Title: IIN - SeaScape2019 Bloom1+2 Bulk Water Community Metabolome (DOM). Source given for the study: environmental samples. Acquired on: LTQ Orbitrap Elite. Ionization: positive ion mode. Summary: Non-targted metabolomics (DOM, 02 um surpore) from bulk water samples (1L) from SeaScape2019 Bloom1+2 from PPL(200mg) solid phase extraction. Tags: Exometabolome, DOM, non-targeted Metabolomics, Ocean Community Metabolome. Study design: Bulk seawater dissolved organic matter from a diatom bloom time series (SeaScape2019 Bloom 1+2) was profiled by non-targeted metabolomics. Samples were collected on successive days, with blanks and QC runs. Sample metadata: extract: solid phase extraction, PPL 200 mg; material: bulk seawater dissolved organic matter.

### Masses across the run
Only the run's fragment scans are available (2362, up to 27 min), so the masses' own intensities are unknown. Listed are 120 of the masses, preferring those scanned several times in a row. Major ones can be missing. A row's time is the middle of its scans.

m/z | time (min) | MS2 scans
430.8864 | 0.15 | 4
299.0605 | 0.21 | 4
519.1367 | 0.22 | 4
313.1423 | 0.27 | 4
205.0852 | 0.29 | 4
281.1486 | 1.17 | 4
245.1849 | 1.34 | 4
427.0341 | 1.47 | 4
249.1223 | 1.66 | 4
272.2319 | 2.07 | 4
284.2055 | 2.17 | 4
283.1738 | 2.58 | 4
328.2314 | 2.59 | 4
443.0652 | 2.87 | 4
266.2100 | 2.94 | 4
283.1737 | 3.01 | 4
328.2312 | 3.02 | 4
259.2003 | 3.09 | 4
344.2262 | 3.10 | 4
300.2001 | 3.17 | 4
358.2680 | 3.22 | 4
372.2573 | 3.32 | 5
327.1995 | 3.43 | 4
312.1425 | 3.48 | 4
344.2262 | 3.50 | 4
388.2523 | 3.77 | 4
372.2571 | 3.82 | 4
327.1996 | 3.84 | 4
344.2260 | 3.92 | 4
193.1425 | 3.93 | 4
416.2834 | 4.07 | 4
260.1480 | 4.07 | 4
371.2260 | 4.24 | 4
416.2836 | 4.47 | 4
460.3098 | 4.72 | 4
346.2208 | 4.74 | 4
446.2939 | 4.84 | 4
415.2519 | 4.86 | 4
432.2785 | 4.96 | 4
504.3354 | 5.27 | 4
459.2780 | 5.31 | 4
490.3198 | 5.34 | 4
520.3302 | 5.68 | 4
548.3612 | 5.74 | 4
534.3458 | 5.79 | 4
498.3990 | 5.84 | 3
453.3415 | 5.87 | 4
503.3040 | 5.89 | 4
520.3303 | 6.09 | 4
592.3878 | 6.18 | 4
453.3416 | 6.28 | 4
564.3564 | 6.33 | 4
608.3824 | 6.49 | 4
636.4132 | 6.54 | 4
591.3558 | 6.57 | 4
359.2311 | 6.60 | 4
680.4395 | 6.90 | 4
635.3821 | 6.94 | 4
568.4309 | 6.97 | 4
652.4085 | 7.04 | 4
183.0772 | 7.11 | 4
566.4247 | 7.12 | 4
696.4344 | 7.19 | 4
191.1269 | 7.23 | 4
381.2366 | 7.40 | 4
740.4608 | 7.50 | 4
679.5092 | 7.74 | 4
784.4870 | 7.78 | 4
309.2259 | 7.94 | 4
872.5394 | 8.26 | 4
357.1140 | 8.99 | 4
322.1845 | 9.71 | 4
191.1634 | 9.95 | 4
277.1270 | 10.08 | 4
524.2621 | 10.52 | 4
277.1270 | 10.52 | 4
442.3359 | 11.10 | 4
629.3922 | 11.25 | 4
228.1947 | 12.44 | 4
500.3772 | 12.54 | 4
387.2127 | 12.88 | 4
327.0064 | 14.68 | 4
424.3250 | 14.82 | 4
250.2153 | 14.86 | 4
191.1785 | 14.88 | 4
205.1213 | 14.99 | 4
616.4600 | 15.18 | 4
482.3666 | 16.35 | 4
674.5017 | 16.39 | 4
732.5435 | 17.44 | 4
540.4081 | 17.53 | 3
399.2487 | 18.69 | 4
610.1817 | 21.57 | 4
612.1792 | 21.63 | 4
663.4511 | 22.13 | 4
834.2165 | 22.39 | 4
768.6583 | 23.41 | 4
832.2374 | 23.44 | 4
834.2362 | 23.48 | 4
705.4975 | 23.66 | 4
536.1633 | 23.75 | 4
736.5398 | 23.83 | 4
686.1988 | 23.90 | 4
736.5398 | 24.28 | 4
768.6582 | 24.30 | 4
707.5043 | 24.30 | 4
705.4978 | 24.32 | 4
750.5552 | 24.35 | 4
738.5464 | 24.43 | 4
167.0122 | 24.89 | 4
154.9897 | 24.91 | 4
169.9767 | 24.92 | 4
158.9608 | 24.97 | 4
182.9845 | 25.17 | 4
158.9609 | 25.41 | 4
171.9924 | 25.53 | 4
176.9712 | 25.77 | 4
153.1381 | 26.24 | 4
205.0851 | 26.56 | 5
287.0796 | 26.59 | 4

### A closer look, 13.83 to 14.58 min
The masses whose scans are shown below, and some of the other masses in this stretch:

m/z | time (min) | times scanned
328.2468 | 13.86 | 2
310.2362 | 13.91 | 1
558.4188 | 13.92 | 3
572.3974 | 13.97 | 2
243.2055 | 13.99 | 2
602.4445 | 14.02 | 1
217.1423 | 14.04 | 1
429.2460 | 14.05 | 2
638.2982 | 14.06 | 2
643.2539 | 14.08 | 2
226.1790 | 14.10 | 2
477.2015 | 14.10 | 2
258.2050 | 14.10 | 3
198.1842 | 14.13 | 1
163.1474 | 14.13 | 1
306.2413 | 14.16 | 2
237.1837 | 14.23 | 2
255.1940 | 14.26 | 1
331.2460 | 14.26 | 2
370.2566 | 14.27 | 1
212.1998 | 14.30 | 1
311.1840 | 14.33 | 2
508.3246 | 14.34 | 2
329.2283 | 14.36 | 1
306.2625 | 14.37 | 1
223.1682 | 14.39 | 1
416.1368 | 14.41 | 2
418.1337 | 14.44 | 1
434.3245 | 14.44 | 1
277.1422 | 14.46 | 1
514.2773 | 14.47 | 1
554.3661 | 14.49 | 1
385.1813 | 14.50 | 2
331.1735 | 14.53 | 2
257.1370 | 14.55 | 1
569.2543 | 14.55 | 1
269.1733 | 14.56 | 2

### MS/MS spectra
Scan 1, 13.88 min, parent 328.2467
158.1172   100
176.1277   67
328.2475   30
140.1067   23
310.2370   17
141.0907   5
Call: [M+H]+ of C18H33NO4; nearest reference CC(C)CC1NC(=O)CCCCCCCC(C)OC(=O)CC1O, or a close isomer.
Assigned peaks: 140.1067 C8H14NO+ | 158.1172 C8H16NO2+ | 176.1277 C8H18NO3+ | 310.2370 C18H32NO3+ (loss of H2O) | 328.2475 precursor

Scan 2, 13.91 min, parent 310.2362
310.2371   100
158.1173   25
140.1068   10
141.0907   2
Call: Elutes with scan 1, and together they fit one molecule, C18H33NO4, as [M+H]+ there and [M+H-H2O]+ here. So this ion is probably C18H32NO3+.
Assigned peaks: 140.1068 C8H14NO+ | 141.0907 C8H13O2+ | 158.1173 C8H16NO2+ | 310.2371 precursor

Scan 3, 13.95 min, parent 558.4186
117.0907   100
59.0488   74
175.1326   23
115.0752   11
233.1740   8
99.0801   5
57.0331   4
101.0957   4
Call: C27H56O10, seen as [M+NH4]+; assigned to PPG (9), CC(O)COC(C)COC(C)COC(C)COC(C)COC(C)COC(C)COC(C)COC(C)CO. (p = 0.95). Likely class: Organooxygen compounds.
Ranked candidates for C27H56O10 [M+NH4]+: PPG (9), CC(O)COC(C)COC(C)COC(C)COC(C)COC(C)COC(C)COC(C)COC(C)CO (0.95) | something else (0.05)
Assigned peaks: 57.0331 C3H5O+ | 59.0488 C3H7O+ | 99.0801 C6H11O+ | 101.0957 C6H13O+ | 115.0752 C6H11O2+ | 117.0907 C6H13O2+ | 175.1326 C9H19O3+ | 233.1740 C12H25O4+

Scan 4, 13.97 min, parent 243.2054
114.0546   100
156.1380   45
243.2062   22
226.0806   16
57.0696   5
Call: Tentatively N,N-dibutylmorpholine-4-carboxamide, CCCCN(CCCC)C(=O)N1CCOCC1 (C13H26N2O2, [M+H]+). (p = 0.52). Likely class: Oxazinanes.
Ranked candidates for C13H26N2O2 [M+H]+: N,N-dibutylmorpholine-4-carboxamide, CCCCN(CCCC)C(=O)N1CCOCC1 (0.52) | something else (0.48)
Assigned peaks: 57.0696 C4H9+ | 114.0546 C5H8NO2+ | 156.1380 C9H18NO+ (loss of C4H9NO) | 243.2062 precursor

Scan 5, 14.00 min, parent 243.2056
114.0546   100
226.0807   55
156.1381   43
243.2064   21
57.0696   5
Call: Tentatively N,N-dibutylmorpholine-4-carboxamide, CCCCN(CCCC)C(=O)N1CCOCC1 (C13H26N2O2, [M+H]+). (p = 0.52).
Ranked candidates for C13H26N2O2 [M+H]+: N,N-dibutylmorpholine-4-carboxamide, CCCCN(CCCC)C(=O)N1CCOCC1 (0.52) | something else (0.48)
Assigned peaks: 57.0696 C4H9+ | 114.0546 C5H8NO2+ | 156.1381 C9H18NO+ (loss of C4H9NO) | 243.2064 precursor

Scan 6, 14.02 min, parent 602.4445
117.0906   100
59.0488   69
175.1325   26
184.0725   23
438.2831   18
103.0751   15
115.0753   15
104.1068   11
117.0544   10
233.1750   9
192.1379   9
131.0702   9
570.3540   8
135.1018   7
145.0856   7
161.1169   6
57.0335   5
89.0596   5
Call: Best ion formula, uncertain: C29H64NO11+. The call may need more than this one scan. (p = 0.77).
Ranked candidates for C29H60O11 [M+NH4]+: CC(O)COC(C)COC(C)COC(C)COC(C)COC(C)COC(C)COC(C)COC(C)COCCO (in silico) (0.09) | CC(CO)OCC(C)OCC(C)OCC(C)OCC(C)OCC(C)OCC(C)OCC(C)OCC(C)OCCO (in silico) (0.06) | CCOCC(O)COC(C)COC(C)COC(C)COC(C)COC(C)COC(C)COC(C)COC(C)CO (0.03) | something else (0.82)
Assigned peaks: 57.0335 C3H5O+ | 59.0488 C3H7O+ | 89.0596 C4H9O2+ | 103.0751 C5H11O2+ | 115.0753 C6H11O2+ | 117.0544 C5H9O3+ | 117.0906 C6H13O2+ | 131.0702 C6H11O3+ | 135.1018 C6H15O3+ | 145.0856 C7H13O3+ | 161.1169 C8H17O3+ | 175.1325 C9H19O3+ | 192.1379 C12H18NO+ | 233.1750 C12H25O4+

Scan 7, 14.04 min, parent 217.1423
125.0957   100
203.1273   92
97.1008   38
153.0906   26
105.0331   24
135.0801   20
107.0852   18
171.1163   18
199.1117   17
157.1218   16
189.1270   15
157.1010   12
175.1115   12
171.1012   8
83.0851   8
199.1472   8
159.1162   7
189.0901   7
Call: Tentatively Dimethyl azelate, COC(=O)CCCCCCCC(=O)OC (C11H20O4, [M+H]+). (p = 0.66). Likely class: Fatty Acyls.
Ranked candidates for C11H20O4 [M+H]+: Dimethyl azelate, COC(=O)CCCCCCCC(=O)OC (0.66) | 10-Methoxy-10-oxodecanoic acid, COC(=O)CCCCCCCCC(=O)O (0.04) | something else (0.30)
Assigned peaks: 83.0851 C6H11+ | 97.1008 C7H13+ | 105.0331 C7H5O+ | 107.0852 C8H11+ | 125.0957 C8H13O+ (loss of C3H8O3) | 135.0801 C9H11O+ | 153.0906 C9H13O2+ | 157.1218 C9H17O2+ (loss of C2H4O2) | 171.1012 C9H15O3+ (loss of C2H6O) | 203.1273 C10H19O4+ (loss of CH2)

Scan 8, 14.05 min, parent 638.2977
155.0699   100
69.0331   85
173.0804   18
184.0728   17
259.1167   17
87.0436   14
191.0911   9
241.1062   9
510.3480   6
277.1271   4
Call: [M+NH4]+ of C28H44O15, probably CC(O)CC(=O)OC(C)CC(=O)OC(C)CC(=O)OC(C)CC(=O)OC(C)CC(=O)OC(C)CC(=O)OC(C)CC(=O)O. (p = 0.77). Likely class: Carboxylic acids and derivatives.
Ranked candidates for C28H44O15 [M+NH4]+: CC(O)CC(=O)OC(C)CC(=O)OC(C)CC(=O)OC(C)CC(=O)OC(C)CC(=O)OC(C)CC(=O)OC(C)CC(=O)O (0.77) | something else (0.23)
Assigned peaks: 69.0331 C4H5O+ | 87.0436 C4H7O2+ | 155.0699 C8H11O3+ | 173.0804 C8H13O4+ | 191.0911 C8H15O5+ | 241.1062 C12H17O5+ | 259.1167 C12H19O6+ | 277.1271 C12H21O7+

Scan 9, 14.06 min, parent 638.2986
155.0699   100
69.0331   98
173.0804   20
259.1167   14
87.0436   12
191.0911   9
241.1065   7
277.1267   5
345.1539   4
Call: [M+NH4]+ of C28H44O15, probably CC(O)CC(=O)OC(C)CC(=O)OC(C)CC(=O)OC(C)CC(=O)OC(C)CC(=O)OC(C)CC(=O)OC(C)CC(=O)O. (p = 0.78). Likely class: Carboxylic acids and derivatives.
Ranked candidates for C28H44O15 [M+NH4]+: CC(O)CC(=O)OC(C)CC(=O)OC(C)CC(=O)OC(C)CC(=O)OC(C)CC(=O)OC(C)CC(=O)OC(C)CC(=O)O (0.78) | something else (0.22)
Assigned peaks: 69.0331 C4H5O+ | 87.0436 C4H7O2+ | 155.0699 C8H11O3+ | 173.0804 C8H13O4+ | 191.0911 C8H15O5+ | 241.1065 C12H17O5+ | 259.1167 C12H19O6+ | 277.1267 C12H21O7+ | 345.1539 C16H25O8+

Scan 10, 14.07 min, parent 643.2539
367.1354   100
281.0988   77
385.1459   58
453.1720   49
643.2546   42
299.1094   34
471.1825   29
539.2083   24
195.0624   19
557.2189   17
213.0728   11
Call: Comes out with scan 8, and the two masses fit one molecule, C28H44O15, as [M+NH4]+ there and [M+Na]+ here. [M+Na]+ of C28H44O15, probably CC(O)CC(=O)OC(C)CC(=O)OC(C)CC(=O)OC(C)CC(=O)OC(C)CC(=O)OC(C)CC(=O)OC(C)CC(=O)O. (p = 0.80). Likely class: Carboxylic acids and derivatives.
Ranked candidates for C28H44O15 [M+Na]+: CC(O)CC(=O)OC(C)CC(=O)OC(C)CC(=O)OC(C)CC(=O)OC(C)CC(=O)OC(C)CC(=O)OC(C)CC(=O)O (0.80) | something else (0.20)
Assigned peaks: 195.0624 C8H12NaO4+ | 213.0728 C8H14NaO5+ | 281.0988 C12H18NaO6+ | 299.1094 C12H20NaO7+ | 367.1354 C16H24NaO8+ | 385.1459 C16H26NaO9+ | 453.1720 C20H30NaO10+ | 471.1825 C20H32NaO11+ | 539.2083 C24H36NaO12+ | 557.2189 C24H38NaO13+ (loss of C4H6O2) | 643.2546 precursor

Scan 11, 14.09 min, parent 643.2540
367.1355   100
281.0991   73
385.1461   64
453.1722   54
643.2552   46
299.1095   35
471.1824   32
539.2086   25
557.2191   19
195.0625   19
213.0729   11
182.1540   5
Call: Comes out with scan 8, and together they fit one molecule, C28H44O15, as [M+NH4]+ there and [M+Na]+ here. [M+Na]+ of C28H44O15, probably CC(O)CC(=O)OC(C)CC(=O)OC(C)CC(=O)OC(C)CC(=O)OC(C)CC(=O)OC(C)CC(=O)OC(C)CC(=O)O. (p = 0.79). Likely class: Carboxylic acids and derivatives.
Ranked candidates for C28H44O15 [M+Na]+: CC(O)CC(=O)OC(C)CC(=O)OC(C)CC(=O)OC(C)CC(=O)OC(C)CC(=O)OC(C)CC(=O)OC(C)CC(=O)O (0.79) | something else (0.21)
Assigned peaks: 195.0625 C8H12NaO4+ | 213.0729 C8H14NaO5+ | 281.0991 C12H18NaO6+ | 299.1095 C12H20NaO7+ | 367.1355 C16H24NaO8+ | 385.1461 C16H26NaO9+ | 453.1722 C20H30NaO10+ | 471.1824 C20H32NaO11+ | 539.2086 C24H36NaO12+ | 557.2191 C24H38NaO13+ (loss of C4H6O2) | 643.2552 precursor

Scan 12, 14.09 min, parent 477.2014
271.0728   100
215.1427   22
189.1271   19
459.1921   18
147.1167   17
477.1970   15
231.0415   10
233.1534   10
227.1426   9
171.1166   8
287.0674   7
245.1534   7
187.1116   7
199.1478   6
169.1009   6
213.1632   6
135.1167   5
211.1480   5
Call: Tentative formulas, best first: C25H34O7P+ 0.77; C30H30NaO4+ 0.08. If right, neutral C25H33O7P, [M+H]+. Under C25H34O7P+: fragment formulas: 459.1921 C25H32O6P+, 287.0674 C12H16O6P+, 271.0728 C12H16O5P+, 245.1534 C16H21O2+, 233.1534 C15H21O2+, 231.0415 C9H12O5P+, 227.1426 C16H19O+, 215.1427 C15H19O+, 213.1632 C16H21+, 211.1480 C16H19+, 199.1478 C15H19+, 189.1271 C13H17O+, 187.1116 C13H15O+, 171.1166 C13H15+, 169.1009 C13H13+, 147.1167 C11H15+, 135.1167 C10H15+. Precursor loses H2O to 459.1921.

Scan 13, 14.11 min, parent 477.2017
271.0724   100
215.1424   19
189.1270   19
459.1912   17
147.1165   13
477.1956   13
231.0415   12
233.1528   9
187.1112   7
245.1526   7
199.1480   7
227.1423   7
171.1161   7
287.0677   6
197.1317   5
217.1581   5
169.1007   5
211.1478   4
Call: Tentative formulas, best first: C25H34O7P+ 0.83. If right, neutral C25H33O7P, [M+H]+. Under C25H34O7P+: fragment formulas: 459.1912 C25H32O6P+, 287.0677 C12H16O6P+, 271.0724 C12H16O5P+, 245.1526 C16H21O2+, 233.1528 C15H21O2+, 231.0415 C9H12O5P+, 227.1423 C16H19O+, 217.1581 C15H21O+, 215.1424 C15H19O+, 211.1478 C16H19+, 199.1480 C15H19+, 197.1317 C15H17+, 189.1270 C13H17O+, 187.1112 C13H15O+, 171.1161 C13H15+, 169.1007 C13H13+, 147.1165 C11H15+. Precursor loses H2O to 459.1912.

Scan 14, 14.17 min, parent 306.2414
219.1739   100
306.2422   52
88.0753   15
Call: Ion formula C19H32NO2+; adduct and structure open. (p = 1.00). Likely class: Benzene and substituted derivatives.
Assigned peaks: 88.0753 C4H10NO+ | 219.1739 C15H23O+ (loss of C4H9NO) | 306.2422 precursor

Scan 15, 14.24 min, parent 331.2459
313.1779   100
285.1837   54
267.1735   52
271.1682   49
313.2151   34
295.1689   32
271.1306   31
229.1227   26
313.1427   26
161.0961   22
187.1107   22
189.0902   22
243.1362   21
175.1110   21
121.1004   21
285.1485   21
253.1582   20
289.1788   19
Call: Ion formula C18H35O5+; adduct and structure open. A better scan would help confirm this.

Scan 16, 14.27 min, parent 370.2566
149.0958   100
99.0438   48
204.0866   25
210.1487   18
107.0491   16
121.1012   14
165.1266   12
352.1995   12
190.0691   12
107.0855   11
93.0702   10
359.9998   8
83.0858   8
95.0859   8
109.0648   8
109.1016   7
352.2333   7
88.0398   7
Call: Best ion formula, uncertain: C20H36NO5+. (p = 0.87).
Assigned peaks: 83.0858 C6H11+ | 88.0398 C3H6NO2+ | 93.0702 C7H9+ | 95.0859 C7H11+ | 99.0438 C5H7O2+ | 107.0491 C7H7O+ | 107.0855 C8H11+ | 109.0648 C7H9O+ | 109.1016 C8H13+ | 121.1012 C9H13+ | 149.0958 C10H13O+ | 165.1266 C11H17O+ | 204.0866 C8H14NO5+ | 210.1487 C12H20NO2+

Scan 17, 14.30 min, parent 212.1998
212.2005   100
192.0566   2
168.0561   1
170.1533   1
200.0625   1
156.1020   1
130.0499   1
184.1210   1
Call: Best ion formula, uncertain: C13H26NO+.

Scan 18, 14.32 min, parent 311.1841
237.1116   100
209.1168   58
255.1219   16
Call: Likely formula C17H26O5 ([M+H]+, ion C17H27O5+). (p = 0.83).
Assigned peaks: 209.1168 C12H17O3+ | 237.1116 C13H17O4+ (loss of C4H10O) | 255.1219 C13H19O5+ (loss of C4H8)

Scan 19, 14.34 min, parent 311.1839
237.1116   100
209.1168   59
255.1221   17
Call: Likely formula C17H26O5 ([M+H]+, ion C17H27O5+). (p = 0.83).
Assigned peaks: 209.1168 C12H17O3+ | 237.1116 C13H17O4+ (loss of C4H10O) | 255.1221 C13H19O5+ (loss of C4H8)

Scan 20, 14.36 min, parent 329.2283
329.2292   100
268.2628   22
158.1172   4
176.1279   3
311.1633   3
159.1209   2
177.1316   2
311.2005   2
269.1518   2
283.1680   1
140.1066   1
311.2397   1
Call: Ion formula C16H34NaO5+; adduct and structure open. This ion alone may not settle the call.

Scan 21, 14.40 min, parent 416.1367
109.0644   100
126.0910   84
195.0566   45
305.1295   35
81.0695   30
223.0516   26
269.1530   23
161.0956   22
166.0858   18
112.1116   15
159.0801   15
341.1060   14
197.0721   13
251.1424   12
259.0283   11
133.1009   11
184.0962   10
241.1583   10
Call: Best ion formula, uncertain: C20H28Cl2NO4+. (p = 0.62).
Assigned peaks: 81.0695 C6H9+ | 109.0644 C7H9O+ | 112.1116 C7H14N+ | 126.0910 C7H12NO+ | 133.1009 C10H13+ | 159.0801 C11H11O+ | 161.0956 C11H13O+ | 166.0858 C9H12NO2+ | 184.0962 C9H14NO3+ | 195.0566 C11H12ClO+ | 197.0721 C11H14ClO+ | 223.0516 C12H12ClO2+ | 241.1583 C17H21O+ | 251.1424 C18H19O+ | 259.0283 C12H13Cl2O2+ | 269.1530 C18H21O2+ | 305.1295 C18H22ClO2+ | 341.1060 C18H23Cl2O2+ (loss of C2H5NO2)

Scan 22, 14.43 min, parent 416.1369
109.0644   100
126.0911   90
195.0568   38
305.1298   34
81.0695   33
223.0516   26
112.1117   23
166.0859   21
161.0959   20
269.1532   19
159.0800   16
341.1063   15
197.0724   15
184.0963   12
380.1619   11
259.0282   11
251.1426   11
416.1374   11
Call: Best ion formula, uncertain: C20H28Cl2NO4+. (p = 0.62).
Assigned peaks: 81.0695 C6H9+ | 109.0644 C7H9O+ | 112.1117 C7H14N+ | 126.0911 C7H12NO+ | 159.0800 C11H11O+ | 161.0959 C11H13O+ | 166.0859 C9H12NO2+ | 184.0963 C9H14NO3+ | 195.0568 C11H12ClO+ | 197.0724 C11H14ClO+ | 223.0516 C12H12ClO2+ | 251.1426 C18H19O+ | 259.0282 C12H13Cl2O2+ | 269.1532 C18H21O2+ | 305.1298 C18H22ClO2+ | 341.1063 C18H23Cl2O2+ (loss of C2H5NO2) | 380.1619 C20H27ClNO4+ (loss of HCl) | 416.1374 precursor

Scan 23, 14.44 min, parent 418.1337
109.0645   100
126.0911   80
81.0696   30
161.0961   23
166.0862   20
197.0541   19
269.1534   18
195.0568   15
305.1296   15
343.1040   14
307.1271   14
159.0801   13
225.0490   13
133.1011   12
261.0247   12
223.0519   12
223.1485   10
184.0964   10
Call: Precursor loses C2H5NO2 to 343.1040. By mass alone: 166.0862 C9H12NO2+, 133.1011 C10H13+, 126.0911 C7H12NO+, 109.0645 C7H9O+, 81.0696 C6H9+.

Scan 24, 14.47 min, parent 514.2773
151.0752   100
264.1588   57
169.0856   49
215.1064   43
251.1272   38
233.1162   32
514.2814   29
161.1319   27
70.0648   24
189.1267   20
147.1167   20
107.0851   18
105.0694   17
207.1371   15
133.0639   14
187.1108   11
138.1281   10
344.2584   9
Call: Best ion formula, uncertain: C29H40NO7+. (p = 0.60).
Assigned peaks: 70.0648 C4H8N+ | 105.0694 C8H9+ | 107.0851 C8H11+ | 133.0639 C9H9O+ | 138.1281 C9H16N+ | 147.1167 C11H15+ | 151.0752 C9H11O2+ | 161.1319 C12H17+ | 169.0856 C9H13O3+ | 187.1108 C13H15O+ | 189.1267 C13H17O+ | 207.1371 C13H19O2+ | 215.1064 C14H15O2+ | 233.1162 C14H17O3+ | 251.1272 C14H19O4+ | 264.1588 C15H22NO3+ | 344.2584 C22H34NO2+ | 514.2814 precursor

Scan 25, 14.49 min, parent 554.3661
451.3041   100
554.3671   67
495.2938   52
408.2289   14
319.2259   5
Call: Tentative formulas, best first: C30H52NO8+ 0.83. Under C30H52NO8+: fragment formulas: 495.2938 C27H43O8+, 451.3041 C26H43O6+, 319.2259 C20H31O3+. Precursor loses C3H9N to 495.2938.

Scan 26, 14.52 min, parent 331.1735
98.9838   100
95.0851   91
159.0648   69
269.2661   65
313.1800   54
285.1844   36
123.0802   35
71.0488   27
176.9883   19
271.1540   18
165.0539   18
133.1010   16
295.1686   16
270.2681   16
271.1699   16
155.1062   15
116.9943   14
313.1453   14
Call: Best ion formula, uncertain: C16H27O7+. The call may need more than this one scan.

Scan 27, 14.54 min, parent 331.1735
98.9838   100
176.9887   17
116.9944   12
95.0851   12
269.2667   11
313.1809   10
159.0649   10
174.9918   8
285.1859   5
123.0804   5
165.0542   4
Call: Best ion formula, uncertain: C16H27O7+. The call may need more than this one scan. Much of the strong signal is not assigned to this ion.

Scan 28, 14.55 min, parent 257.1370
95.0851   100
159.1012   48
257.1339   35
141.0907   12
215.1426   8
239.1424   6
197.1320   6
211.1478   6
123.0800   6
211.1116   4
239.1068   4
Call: Tentative formulas, best first: C13H21O5+ 0.72. If right, neutral C13H20O5, [M+H]+. Under C13H21O5+: assigned product ions: 159.1012 C8H15O3+, 141.0907 C8H13O2+, 123.0800 C8H11O+, 95.0851 C7H11+. Precursor loses C6H10O5 to 95.0851.

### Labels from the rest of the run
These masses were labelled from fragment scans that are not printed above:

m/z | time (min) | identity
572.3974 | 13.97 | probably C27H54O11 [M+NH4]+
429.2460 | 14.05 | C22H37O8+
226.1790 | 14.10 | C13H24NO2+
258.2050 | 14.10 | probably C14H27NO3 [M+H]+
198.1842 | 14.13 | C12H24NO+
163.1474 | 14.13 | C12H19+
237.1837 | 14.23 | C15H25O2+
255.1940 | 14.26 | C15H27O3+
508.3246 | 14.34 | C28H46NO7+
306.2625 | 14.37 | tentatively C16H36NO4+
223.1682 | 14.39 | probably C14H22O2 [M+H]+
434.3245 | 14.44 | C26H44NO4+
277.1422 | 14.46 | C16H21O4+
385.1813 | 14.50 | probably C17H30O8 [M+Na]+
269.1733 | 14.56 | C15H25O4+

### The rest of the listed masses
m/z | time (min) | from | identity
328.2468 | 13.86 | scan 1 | tentatively CC(C)CC1NC(=O)CCCCCCCC(C)OC(=O)CC1O or an isomer, C18H33NO4 [M+H]+
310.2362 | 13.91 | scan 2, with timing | probably [M+H-H2O]+ of the molecule that gives 328.2468 (tentatively CC(C)CC1NC(=O)CCCCCCCC(C)OC(=O)CC1O or an isomer)
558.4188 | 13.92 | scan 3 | PPG (9), C27H56O10 [M+NH4]+, usually a lab contaminant
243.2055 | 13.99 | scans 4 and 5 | tentatively N,N-dibutylmorpholine-4-carboxamide, C13H26N2O2 [M+H]+, usually a lab contaminant
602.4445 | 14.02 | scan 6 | tentatively C29H64NO11+
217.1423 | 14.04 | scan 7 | tentatively Dimethyl azelate, C11H20O4 [M+H]+
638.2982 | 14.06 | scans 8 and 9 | likely CC(O)CC(=O)OC(C)CC(=O)OC(C)CC(=O)OC(C)CC(=O)OC(C)CC(=O)OC(C)CC(=O)OC(C)CC(=O)O, C28H44O15 [M+NH4]+, usually a lab contaminant
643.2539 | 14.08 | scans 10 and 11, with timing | probably [M+Na]+ of the molecule that gives 638.2982 (C28H44O15), usually a lab contaminant
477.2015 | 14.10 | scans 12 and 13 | no label
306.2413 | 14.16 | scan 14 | C19H32NO2+
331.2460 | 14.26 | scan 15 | probably C18H35O5+
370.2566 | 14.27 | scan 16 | tentatively C20H36NO5+
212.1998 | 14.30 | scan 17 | tentatively C13H26NO+
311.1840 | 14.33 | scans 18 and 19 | probably C17H26O5 [M+H]+
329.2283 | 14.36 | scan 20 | probably C16H34NaO5+
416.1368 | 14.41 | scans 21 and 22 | tentatively C20H28Cl2NO4+
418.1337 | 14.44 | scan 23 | no label
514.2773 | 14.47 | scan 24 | tentatively C29H40NO7+
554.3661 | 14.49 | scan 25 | no label
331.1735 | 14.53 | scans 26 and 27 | tentatively C16H27O7+
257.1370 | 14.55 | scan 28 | no label
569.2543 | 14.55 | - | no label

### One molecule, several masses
- At 13.86 min, 2 masses probably come from one molecule, tentatively CC(C)CC1NC(=O)CCCCCCCC(C)OC(=O)CC1O or an isomer (C18H33NO4): 328.2468 [M+H]+ and 310.2362 [M+H-H2O]+.
- At 14.06 min, 2 masses probably come from one molecule, likely CC(O)CC(=O)OC(C)CC(=O)OC(C)CC(=O)OC(C)CC(=O)OC(C)CC(=O)OC(C)CC(=O)OC(C)CC(=O)O (C28H44O15), usually a lab contaminant: 638.2982 [M+NH4]+ and 643.2539 [M+Na]+.